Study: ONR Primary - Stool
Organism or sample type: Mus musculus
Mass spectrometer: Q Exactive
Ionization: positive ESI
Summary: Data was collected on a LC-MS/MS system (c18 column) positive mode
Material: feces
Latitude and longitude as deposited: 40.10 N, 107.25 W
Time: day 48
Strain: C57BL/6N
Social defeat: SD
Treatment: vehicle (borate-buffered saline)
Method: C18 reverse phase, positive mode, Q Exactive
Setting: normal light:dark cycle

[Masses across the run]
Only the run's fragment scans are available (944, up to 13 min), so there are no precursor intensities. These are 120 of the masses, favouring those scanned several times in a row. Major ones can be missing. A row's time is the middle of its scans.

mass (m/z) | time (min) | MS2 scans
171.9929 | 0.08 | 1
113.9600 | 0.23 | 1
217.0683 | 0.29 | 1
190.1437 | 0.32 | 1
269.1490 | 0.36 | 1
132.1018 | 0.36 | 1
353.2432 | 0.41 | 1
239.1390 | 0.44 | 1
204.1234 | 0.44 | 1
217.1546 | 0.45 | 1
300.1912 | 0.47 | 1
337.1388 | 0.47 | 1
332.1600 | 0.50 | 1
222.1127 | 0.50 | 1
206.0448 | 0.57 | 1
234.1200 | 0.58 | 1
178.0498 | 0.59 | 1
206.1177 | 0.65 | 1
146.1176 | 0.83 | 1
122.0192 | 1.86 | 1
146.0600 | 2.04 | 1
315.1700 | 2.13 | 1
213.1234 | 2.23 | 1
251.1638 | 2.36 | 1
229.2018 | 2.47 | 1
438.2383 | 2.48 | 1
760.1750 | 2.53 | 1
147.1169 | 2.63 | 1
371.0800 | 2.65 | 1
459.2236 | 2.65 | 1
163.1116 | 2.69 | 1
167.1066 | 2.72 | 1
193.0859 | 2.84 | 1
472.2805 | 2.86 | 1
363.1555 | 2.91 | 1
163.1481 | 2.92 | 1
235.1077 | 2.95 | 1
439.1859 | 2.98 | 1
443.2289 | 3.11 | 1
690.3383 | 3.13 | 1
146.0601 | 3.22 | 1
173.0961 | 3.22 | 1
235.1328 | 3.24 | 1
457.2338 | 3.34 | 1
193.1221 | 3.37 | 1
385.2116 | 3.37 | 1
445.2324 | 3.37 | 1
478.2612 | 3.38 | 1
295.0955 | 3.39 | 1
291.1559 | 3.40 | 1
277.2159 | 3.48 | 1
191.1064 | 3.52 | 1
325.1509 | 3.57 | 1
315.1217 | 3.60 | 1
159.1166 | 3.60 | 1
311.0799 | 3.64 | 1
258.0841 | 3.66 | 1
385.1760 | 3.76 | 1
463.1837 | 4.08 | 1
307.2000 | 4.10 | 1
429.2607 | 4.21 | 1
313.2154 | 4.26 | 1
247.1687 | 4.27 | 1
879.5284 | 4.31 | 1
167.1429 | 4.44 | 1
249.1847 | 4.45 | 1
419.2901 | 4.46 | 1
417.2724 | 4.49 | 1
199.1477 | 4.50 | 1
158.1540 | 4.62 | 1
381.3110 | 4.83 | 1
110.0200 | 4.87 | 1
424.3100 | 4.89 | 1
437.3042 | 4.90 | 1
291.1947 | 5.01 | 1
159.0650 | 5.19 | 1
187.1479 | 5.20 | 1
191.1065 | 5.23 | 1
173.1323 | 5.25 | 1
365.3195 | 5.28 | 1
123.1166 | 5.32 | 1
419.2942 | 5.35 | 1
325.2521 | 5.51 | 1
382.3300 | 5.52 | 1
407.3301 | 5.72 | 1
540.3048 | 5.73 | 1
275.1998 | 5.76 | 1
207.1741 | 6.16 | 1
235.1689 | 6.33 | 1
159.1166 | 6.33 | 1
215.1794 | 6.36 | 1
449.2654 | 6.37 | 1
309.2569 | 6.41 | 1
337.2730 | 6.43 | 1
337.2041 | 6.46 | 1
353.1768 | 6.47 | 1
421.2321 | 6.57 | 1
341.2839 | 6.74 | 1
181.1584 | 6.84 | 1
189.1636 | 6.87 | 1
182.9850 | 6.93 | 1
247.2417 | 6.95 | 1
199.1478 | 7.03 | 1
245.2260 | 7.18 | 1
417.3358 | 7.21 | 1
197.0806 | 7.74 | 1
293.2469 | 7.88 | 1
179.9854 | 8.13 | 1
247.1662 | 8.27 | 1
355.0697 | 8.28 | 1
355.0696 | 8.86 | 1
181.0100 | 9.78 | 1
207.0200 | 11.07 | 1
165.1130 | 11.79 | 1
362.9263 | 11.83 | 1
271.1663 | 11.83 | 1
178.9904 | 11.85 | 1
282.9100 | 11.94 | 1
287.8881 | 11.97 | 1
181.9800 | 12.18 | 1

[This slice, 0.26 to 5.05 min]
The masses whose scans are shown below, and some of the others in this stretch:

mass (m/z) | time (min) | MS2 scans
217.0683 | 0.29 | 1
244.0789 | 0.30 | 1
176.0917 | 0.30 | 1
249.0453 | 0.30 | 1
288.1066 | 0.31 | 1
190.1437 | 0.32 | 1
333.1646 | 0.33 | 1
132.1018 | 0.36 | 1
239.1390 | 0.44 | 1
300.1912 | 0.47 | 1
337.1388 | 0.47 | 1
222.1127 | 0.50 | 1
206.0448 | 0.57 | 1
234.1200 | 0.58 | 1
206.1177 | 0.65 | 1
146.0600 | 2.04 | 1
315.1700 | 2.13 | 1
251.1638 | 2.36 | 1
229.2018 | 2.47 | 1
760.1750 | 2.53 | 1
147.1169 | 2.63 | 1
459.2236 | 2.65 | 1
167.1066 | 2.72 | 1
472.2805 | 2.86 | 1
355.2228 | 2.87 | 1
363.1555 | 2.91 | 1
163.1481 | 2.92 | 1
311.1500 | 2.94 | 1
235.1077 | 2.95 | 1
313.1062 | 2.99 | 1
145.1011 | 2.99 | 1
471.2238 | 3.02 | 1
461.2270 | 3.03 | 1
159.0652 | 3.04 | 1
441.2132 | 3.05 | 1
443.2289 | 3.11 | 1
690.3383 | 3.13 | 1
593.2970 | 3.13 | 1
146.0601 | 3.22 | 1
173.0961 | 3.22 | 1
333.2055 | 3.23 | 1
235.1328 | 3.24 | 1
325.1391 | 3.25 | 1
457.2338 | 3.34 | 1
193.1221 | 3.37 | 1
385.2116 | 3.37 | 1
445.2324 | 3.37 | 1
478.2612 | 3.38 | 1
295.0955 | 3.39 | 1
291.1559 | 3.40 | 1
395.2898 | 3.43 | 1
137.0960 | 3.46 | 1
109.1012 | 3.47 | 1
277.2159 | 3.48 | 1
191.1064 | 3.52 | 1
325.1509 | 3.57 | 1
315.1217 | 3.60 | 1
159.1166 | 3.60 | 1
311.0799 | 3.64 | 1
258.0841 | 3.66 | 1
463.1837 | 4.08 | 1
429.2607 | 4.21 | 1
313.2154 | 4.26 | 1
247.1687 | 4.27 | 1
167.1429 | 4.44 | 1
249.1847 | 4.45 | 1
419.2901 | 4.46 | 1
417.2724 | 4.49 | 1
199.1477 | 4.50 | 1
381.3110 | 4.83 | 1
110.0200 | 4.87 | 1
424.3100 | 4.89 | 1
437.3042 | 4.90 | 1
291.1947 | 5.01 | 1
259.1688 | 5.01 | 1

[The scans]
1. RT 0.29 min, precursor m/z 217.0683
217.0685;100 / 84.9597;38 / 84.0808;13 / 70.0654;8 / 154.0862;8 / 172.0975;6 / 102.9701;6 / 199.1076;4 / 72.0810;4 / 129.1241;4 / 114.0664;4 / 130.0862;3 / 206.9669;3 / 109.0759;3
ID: By mass alone: 114.0664 C4H8N3O+, 109.0759 C6H9N2+, 70.0654 C4H8N+.

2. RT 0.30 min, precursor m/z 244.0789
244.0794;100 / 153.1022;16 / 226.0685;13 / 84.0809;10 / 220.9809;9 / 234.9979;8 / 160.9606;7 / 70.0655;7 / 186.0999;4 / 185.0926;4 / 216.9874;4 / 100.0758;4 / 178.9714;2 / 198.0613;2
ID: C8H15NNaO6+; most likely C8H15NO6 as [M+Na]+. No structure assigned.

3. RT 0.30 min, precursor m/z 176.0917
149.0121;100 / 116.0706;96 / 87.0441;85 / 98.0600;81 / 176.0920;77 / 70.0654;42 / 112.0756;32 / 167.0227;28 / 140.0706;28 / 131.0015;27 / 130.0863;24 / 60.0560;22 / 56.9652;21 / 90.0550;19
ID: C7H14NO4+; most likely C7H13NO4 as [M+H]+. No structure assigned. Class: Carboxylic acids and derivatives.
Peaks:
- 70.0654 = C4H8N+ (C3H6O4 lost)
- 87.0441 = C4H7O2+ (C3H7NO2 lost)
- 90.0550 = C3H8NO2+ (C4H6O2 lost)
- 98.0600 = C5H8NO+ (C2H6O3 lost)
- 112.0756 = C6H10NO+ (CH2O2 + H2O lost)
- 116.0706 = C5H10NO2+ (C2H4O2 lost)
- 130.0863 = C6H12NO2+ (CH2O2 lost)
- 140.0706 = C7H10NO2+ (2 H2O lost)
- 176.0920 = C7H14NO4+ precursor
Ranked candidates for C7H13NO4 [M+H]+:
- Spermidic acid, O=C(O)CCCNCCC(=O)O, p=41%
- CC(CC(=O)O)NC(C)C(=O)O, p=3%
- none of these, p=56%

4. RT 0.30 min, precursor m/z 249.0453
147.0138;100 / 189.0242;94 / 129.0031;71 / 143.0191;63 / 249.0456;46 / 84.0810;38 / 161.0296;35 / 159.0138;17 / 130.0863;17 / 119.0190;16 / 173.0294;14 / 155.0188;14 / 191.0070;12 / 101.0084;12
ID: Precursor loses C2H4O2 to 189.0242.

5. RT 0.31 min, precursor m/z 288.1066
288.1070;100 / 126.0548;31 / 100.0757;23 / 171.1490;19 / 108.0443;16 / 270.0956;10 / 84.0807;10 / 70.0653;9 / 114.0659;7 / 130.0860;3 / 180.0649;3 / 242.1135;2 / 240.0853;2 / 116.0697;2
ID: Precursor loses H2O to 270.0956, C6H10O5 to 126.0548, C6H12O6 to 108.0443. By mass alone: 126.0548 C6H8NO2+, 114.0659 C4H8N3O+, 108.0443 C6H6NO+, 100.0757 C5H10NO+, 84.0807 C5H10N+, 70.0653 C4H8N+.

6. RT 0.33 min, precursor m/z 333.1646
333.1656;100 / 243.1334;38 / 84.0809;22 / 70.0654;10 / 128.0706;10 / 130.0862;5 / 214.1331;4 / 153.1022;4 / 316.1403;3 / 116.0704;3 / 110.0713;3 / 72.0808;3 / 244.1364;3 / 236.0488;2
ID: C14H25N2O7+; most likely C14H24N2O7 as [M+H]+. No structure assigned. A better scan would help confirm this.
Peaks:
- 70.0654 = C4H8N+
- 72.0808 = C4H10N+
- 84.0809 = C5H10N+
- 116.0704 = C5H10NO2+
- 128.0706 = C6H10NO2+
- 130.0862 = C6H12NO2+
- 153.1022 = C8H13N2O+ (C6H12O6 lost)
- 243.1334 = C11H19N2O4+ (C3H6O3 lost)
- 316.1403 = C14H22NO7+ (NH3 lost)
- 333.1656 = C14H25N2O7+ precursor

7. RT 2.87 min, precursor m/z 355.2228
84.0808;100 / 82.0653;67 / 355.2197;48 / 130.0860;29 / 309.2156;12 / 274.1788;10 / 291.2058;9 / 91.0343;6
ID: Formula candidates: C18H31N2O5+, score 0.80. The first would be C18H30N2O5 as [M+H]+. Under C18H31N2O5+: fragment formulas: 291.2058 C17H27N2O2+, 130.0860 C6H12NO2+, 84.0808 C5H10N+, 82.0653 C5H8N+.

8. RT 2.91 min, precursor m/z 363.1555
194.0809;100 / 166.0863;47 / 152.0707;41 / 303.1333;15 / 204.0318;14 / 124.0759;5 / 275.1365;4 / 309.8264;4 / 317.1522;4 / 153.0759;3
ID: Best ion formula, uncertain: C18H23N2O6+.
Peaks:
- 124.0759 = C7H10NO+
- 152.0707 = C8H10NO2+
- 166.0863 = C9H12NO2+ (C9H11NO4 lost)
- 194.0809 = C10H12NO3+ (C8H11NO3 lost)
- 303.1333 = C16H19N2O4+ (C2H4O2 lost)

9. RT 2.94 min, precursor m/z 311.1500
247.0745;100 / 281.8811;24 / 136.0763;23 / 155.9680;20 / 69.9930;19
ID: Formula candidates: C17H19N4O2+, score 0.82. The first would be C17H18N4O2 as [M+H]+. Under C17H19N4O2+: assigned product ions: 136.0763 C8H10NO+, 69.9930 C2NO2+.

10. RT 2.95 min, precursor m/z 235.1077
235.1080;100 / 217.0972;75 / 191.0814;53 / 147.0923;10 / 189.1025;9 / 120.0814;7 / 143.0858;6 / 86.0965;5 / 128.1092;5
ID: Tentatively 4-(2-hydroxyethyl)-6,7-dimethyl-1H-quinoxaline-2,3-dione, Cc1cc2[nH]c(=O)c(=O)n(CCO)c2cc1C (C12H14N2O3, [M+H]+).
Peaks:
- 120.0814 = C8H10N+ (C4H5NO3 lost)
- 143.0858 = C11H11+ (CH4N2O3 lost)
- 147.0923 = C9H11N2+ (C3H4O3 lost)
- 189.1025 = C11H13N2O+ (CH2O2 lost)
- 191.0814 = C10H11N2O2+ (C2H4O lost)
- 217.0972 = C12H13N2O2+ (H2O lost)
- 235.1080 = C12H15N2O3+ precursor
Ranked candidates for C12H14N2O3 [M+H]+:
- 4-(2-hydroxyethyl)-6,7-dimethyl-1H-quinoxaline-2,3-dione, Cc1cc2[nH]c(=O)c(=O)n(CCO)c2cc1C, p=54%
- none of these, p=46%

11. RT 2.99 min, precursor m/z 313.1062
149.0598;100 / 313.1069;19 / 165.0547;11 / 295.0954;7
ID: C18H17O5+; most likely C18H16O5 as [M+H]+. No structure assigned.
Peaks:
- 149.0598 = C9H9O2+ (C9H8O3 lost)
- 165.0547 = C9H9O3+ (C9H8O2 lost)
- 295.0954 = C18H15O4+ (H2O lost)
- 313.1069 = C18H17O5+ precursor

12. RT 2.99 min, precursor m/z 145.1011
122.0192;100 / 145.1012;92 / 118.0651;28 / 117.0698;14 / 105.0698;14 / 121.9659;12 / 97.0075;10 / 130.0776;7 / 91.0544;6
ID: The ion is C11H13+. A better scan would help confirm this. Much of the strong signal is not assigned to this ion.

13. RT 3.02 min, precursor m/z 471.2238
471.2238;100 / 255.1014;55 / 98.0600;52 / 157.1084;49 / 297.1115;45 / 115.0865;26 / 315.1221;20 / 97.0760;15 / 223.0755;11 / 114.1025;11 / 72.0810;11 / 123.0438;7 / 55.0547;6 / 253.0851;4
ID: Best ion formula, uncertain: C24H31N4O6+. Another ion of the same compound would help confirm this.
Peaks:
- 55.0547 = C4H7+
- 72.0810 = C4H10N+
- 97.0760 = C5H9N2+
- 98.0600 = C5H8NO+
- 114.1025 = C5H12N3+
- 115.0865 = C5H11N2O+
- 123.0438 = C7H7O2+
- 157.1084 = C6H13N4O+
- 223.0755 = C15H11O2+
- 253.0851 = C16H13O3+
- 255.1014 = C16H15O3+
- 297.1115 = C18H17O4+ (C6H14N4O2 lost)
- 315.1221 = C18H19O5+ (C6H12N4O lost)
- 471.2238 = C24H31N4O6+ precursor

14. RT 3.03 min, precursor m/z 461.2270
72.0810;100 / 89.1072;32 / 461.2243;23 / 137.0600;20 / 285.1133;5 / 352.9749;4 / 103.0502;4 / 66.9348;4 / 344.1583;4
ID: Best ion formula, uncertain: C24H33N2O7+. Another ion of the same compound would help confirm this.
Peaks:
- 72.0810 = C4H10N+
- 89.1072 = C4H13N2+
- 137.0600 = C8H9O2+
- 285.1133 = C17H17O4+ (C7H16N2O3 lost)
- 461.2243 = C24H33N2O7+ precursor

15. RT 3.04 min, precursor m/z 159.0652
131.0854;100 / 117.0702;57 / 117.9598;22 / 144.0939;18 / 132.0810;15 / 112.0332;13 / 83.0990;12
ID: No annotation.

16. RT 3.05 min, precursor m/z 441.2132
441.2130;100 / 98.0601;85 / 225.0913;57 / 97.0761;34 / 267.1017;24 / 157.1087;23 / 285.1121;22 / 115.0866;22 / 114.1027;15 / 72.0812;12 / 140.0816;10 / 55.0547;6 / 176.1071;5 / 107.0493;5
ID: C23H29N4O5+; most likely C23H28N4O5 as [M+H]+. No structure assigned.
Peaks:
- 55.0547 = C4H7+
- 72.0812 = C4H10N+
- 97.0761 = C5H9N2+
- 98.0601 = C5H8NO+
- 107.0493 = C7H7O+
- 114.1027 = C5H12N3+
- 115.0866 = C5H11N2O+
- 140.0816 = C6H10N3O+
- 157.1087 = C6H13N4O+
- 176.1071 = C11H14NO+
- 225.0913 = C15H13O2+
- 267.1017 = C17H15O3+ (C6H14N4O2 lost)
- 285.1121 = C17H17O4+ (C6H12N4O lost)
- 441.2130 = C23H29N4O5+ precursor
Ranked candidates for C23H28N4O5 [M+H]+:
- N=C(N)NCCCCNC(=O)C1c2cc(CCC(=O)O)ccc2OC1c1ccc(O)cc1 (in silico), p=13%
- N=C(N)NCCCCNC(=O)C1C(c2ccc(O)cc2)C(C(=O)O)C1c1ccc(O)cc1 (in silico), p=3%
- none of these, p=84%

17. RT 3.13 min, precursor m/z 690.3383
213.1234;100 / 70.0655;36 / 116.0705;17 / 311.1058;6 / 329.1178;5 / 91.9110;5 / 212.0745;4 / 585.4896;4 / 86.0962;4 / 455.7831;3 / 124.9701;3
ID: C30H52N5O11S+; most likely C30H51N5O11S as [M+H]+. No structure assigned.
Peaks:
- 70.0655 = C4H8N+
- 116.0705 = C5H10NO2+
- 212.0745 = C10H14NO2S+
- 213.1234 = C10H17N2O3+
Ranked candidates for C30H51N5O11S [M+H]+:
- CSCCC(NCC(=O)C(O)C(O)C(O)CO)C(=O)NC(C)C(=O)NC(CC(C)C)C(=O)N1CCCC1C(=O)N1CCCC1C(=O)O (in silico), p=20%
- none of these, p=80%

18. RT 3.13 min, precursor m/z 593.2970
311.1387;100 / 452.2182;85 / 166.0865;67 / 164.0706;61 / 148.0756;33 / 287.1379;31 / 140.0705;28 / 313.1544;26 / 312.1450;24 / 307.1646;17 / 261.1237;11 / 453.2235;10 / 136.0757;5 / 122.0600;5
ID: C32H41N4O7+; most likely C32H40N4O7 as [M+H]+. No structure assigned. Class: Tetrapyrroles and derivatives.
Peaks:
- 122.0600 = C7H8NO+
- 136.0757 = C8H10NO+
- 140.0705 = C7H10NO2+
- 148.0756 = C9H10NO+
- 164.0706 = C9H10NO2+
- 166.0865 = C9H12NO2+
- 261.1237 = C14H17N2O3+
- 287.1379 = C16H19N2O3+
- 307.1646 = C16H23N2O4+
- 311.1387 = C18H19N2O3+
- 313.1544 = C18H21N2O3+
- 452.2182 = C25H30N3O5+ (C7H11NO2 lost)

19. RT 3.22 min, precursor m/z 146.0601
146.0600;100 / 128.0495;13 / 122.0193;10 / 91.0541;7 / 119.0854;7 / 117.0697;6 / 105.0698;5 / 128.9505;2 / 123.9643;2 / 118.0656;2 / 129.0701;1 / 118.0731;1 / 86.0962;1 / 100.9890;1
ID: The ion is C9H8NO+.

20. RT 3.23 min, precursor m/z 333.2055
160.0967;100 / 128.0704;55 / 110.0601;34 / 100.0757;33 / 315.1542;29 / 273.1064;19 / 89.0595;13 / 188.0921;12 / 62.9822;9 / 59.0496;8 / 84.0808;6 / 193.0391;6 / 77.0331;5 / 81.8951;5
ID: The ion is C20H29O4+. A better scan would help confirm this. Much of the strong signal is not assigned to this ion.

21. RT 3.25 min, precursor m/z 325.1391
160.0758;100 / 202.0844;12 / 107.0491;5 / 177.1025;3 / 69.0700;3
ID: Formula candidates: C15H21N2O6+, score 0.73. The first would be C15H20N2O6 as [M+H]+. Under C15H21N2O6+: peaks explained: 160.0758 C10H10NO+, 107.0491 C7H7O+.

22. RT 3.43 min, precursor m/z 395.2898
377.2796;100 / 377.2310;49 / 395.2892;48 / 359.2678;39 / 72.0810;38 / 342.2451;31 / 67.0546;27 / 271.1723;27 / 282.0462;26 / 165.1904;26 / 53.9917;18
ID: The ion is C22H39N2O4+.
Peaks:
- 67.0546 = C5H7+
- 72.0810 = C4H10N+
- 359.2678 = C22H35N2O2+ (2 H2O lost)
- 377.2796 = C22H37N2O3+ (H2O lost)
- 395.2892 = C22H39N2O4+ precursor
Ranked candidates for C22H38N2O4 [M+H]+:
- COCC(=O)NC1CCC2(C)CCC(C(C)C(=O)N3CCCC3)C(O)C2C1C, p=17%
- COCCNC(=O)C(C)C1CCC2(C)CCC(NC(=O)C3CC3)C(C)C2C1O, p=11%
- CC(C)(N)CNC(O)CC1CCC2(CC1)OOC1(O2)C2CC3CC(C2)CC1C3, p=9%
- none of these, p=63%

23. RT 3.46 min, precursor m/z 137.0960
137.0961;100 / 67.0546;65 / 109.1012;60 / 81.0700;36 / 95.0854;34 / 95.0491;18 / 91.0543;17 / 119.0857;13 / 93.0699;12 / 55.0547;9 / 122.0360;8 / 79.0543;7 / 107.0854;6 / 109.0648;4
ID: The ion is C9H13O+.
Peaks:
- 55.0547 = C4H7+ (C5H6O lost)
- 67.0546 = C5H7+ (C4H6O lost)
- 79.0543 = C6H7+ (C3H6O lost)
- 81.0700 = C6H9+ (C3H4O lost)
- 91.0543 = C7H7+ (C2H6O lost)
- 93.0699 = C7H9+ (C2H4O lost)
- 95.0491 = C6H7O+ (C3H6 lost)
- 95.0854 = C7H11+ (C2H2O lost)
- 107.0854 = C8H11+ (CH2O lost)
- 109.0648 = C7H9O+ (C2H4 lost)
- 109.1012 = C8H13+ (CO lost)
- 119.0857 = C9H11+ (H2O lost)
- 137.0961 = C9H13O+ precursor

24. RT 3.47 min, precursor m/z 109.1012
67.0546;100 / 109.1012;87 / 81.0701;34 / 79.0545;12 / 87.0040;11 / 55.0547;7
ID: The ion is C8H13+.
Peaks:
- 55.0547 = C4H7+ (C4H6 lost)
- 67.0546 = C5H7+ (C3H6 lost)
- 79.0545 = C6H7+ (C2H6 lost)
- 81.0701 = C6H9+ (C2H4 lost)
- 109.1012 = C8H13+ precursor

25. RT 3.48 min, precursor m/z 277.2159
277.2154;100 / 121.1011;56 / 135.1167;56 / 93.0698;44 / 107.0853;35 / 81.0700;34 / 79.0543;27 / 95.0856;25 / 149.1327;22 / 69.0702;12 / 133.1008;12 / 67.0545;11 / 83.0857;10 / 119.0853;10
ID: The ion is C18H29O2+. Class: Fatty Acyls.
Peaks:
- 67.0545 = C5H7+
- 69.0702 = C5H9+
- 79.0543 = C6H7+ (C12H22O2 lost)
- 81.0700 = C6H9+ (C12H20O2 lost)
- 83.0857 = C6H11+ (C12H18O2 lost)
- 93.0698 = C7H9+ (C11H20O2 lost)
- 95.0856 = C7H11+ (C11H18O2 lost)
- 107.0853 = C8H11+ (C10H18O2 lost)
- 119.0853 = C9H11+ (C9H18O2 lost)
- 121.1011 = C9H13+ (C9H16O2 lost)
- 133.1008 = C10H13+ (C8H16O2 lost)
- 135.1167 = C10H15+ (C8H14O2 lost)
- 149.1327 = C11H17+ (C7H12O2 lost)
- 277.2154 = C18H29O2+ precursor

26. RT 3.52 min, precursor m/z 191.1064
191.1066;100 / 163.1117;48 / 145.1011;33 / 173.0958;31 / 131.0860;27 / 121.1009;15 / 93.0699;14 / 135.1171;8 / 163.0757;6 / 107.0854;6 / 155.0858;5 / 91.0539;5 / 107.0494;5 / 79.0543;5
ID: The ion is C12H15O2+.
Peaks:
- 79.0543 = C6H7+ (C6H8O2 lost)
- 91.0539 = C7H7+ (C5H8O2 lost)
- 93.0699 = C7H9+ (C5H6O2 lost)
- 107.0494 = C7H7O+ (C5H8O lost)
- 107.0854 = C8H11+ (C4H4O2 lost)
- 121.1009 = C9H13+ (C3H2O2 lost)
- 131.0860 = C10H11+ (C2H4O2 lost)
- 135.1171 = C10H15+ (C2O2 lost)
- 145.1011 = C11H13+ (CH2O2 lost)
- 155.0858 = C12H11+ (2 H2O lost)
- 163.0757 = C10H11O2+ (C2H4 lost)
- 163.1117 = C11H15O+ (CO lost)
- 173.0958 = C12H13O+ (H2O lost)
- 191.1066 = C12H15O2+ precursor

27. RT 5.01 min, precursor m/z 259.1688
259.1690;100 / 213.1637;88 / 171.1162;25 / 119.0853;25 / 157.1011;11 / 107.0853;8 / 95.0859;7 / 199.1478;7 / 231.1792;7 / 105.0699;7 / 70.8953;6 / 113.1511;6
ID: The ion is C17H23O2+.
Peaks:
- 95.0859 = C7H11+ (C10H12O2 lost)
- 105.0699 = C8H9+ (C9H14O2 lost)
- 107.0853 = C8H11+ (C9H12O2 lost)
- 119.0853 = C9H11+ (C8H12O2 lost)
- 157.1011 = C12H13+ (C5H10O2 lost)
- 171.1162 = C13H15+ (C4H8O2 lost)
- 199.1478 = C15H19+ (C2H4O2 lost)
- 213.1637 = C16H21+ (CH2O2 lost)
- 259.1690 = C17H23O2+ precursor

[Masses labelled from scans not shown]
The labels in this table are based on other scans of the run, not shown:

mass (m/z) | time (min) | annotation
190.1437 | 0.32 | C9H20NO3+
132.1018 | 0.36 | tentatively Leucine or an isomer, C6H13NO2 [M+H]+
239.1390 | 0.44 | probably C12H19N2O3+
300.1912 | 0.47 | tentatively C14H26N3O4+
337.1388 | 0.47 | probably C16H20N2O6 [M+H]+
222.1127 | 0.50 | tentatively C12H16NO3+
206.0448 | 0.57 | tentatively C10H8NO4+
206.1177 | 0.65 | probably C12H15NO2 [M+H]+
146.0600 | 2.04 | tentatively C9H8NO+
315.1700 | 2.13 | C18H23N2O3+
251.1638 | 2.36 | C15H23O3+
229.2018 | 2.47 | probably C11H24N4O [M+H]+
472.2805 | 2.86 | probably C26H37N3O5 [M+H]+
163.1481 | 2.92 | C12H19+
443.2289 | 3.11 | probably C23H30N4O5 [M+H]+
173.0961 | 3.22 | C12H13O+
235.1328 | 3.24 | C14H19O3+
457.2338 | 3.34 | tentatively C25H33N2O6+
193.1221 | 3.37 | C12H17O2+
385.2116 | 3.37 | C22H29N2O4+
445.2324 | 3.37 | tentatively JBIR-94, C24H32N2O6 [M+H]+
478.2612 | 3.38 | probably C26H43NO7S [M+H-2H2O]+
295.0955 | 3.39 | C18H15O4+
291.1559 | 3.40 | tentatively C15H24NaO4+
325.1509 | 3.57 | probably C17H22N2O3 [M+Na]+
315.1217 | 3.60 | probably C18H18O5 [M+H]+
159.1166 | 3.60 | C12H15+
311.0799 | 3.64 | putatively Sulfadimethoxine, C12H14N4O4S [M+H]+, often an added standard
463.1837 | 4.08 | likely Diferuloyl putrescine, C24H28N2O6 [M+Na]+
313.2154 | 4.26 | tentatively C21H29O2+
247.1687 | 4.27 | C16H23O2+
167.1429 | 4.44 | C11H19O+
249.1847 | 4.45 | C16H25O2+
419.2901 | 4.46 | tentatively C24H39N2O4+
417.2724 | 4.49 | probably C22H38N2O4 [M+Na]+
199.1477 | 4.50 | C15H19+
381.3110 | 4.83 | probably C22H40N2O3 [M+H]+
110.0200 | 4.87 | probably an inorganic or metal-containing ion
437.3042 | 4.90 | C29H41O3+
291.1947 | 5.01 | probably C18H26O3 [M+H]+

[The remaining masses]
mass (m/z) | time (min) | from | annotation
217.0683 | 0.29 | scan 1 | unknown
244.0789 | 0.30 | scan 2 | probably C8H15NO6 [M+Na]+
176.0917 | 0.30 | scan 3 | probably C7H13NO4 [M+H]+
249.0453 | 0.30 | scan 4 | unknown
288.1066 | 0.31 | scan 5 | unknown
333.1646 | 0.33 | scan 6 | probably C14H24N2O7 [M+H]+
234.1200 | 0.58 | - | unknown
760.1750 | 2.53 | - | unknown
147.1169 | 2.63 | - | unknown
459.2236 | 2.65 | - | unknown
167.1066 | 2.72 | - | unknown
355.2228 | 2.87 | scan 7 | unknown
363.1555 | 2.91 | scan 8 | tentatively C18H23N2O6+
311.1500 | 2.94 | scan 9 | unknown
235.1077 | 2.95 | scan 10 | tentatively 4-(2-hydroxyethyl)-6,7-dimethyl-1H-quinoxaline-2,3-dione, C12H14N2O3 [M+H]+
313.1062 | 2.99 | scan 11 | probably C18H16O5 [M+H]+
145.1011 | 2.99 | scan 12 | probably C11H13+ (the spectrum may be mixed)
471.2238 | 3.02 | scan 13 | tentatively C24H31N4O6+
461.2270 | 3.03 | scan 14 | tentatively C24H33N2O7+
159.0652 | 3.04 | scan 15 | unknown
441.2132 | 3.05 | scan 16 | probably C23H28N4O5 [M+H]+
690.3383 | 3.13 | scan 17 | probably C30H51N5O11S [M+H]+
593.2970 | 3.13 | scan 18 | probably C32H40N4O7 [M+H]+
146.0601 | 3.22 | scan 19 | probably C9H8NO+
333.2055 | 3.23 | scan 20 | probably C20H29O4+ (the spectrum may be mixed)
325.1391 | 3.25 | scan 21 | unknown
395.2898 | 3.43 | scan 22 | C22H39N2O4+
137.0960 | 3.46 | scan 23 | C9H13O+
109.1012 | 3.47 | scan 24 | C8H13+
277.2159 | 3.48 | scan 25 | C18H29O2+
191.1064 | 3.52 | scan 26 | C12H15O2+
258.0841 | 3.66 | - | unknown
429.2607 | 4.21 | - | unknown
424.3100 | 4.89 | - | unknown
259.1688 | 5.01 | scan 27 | C17H23O2+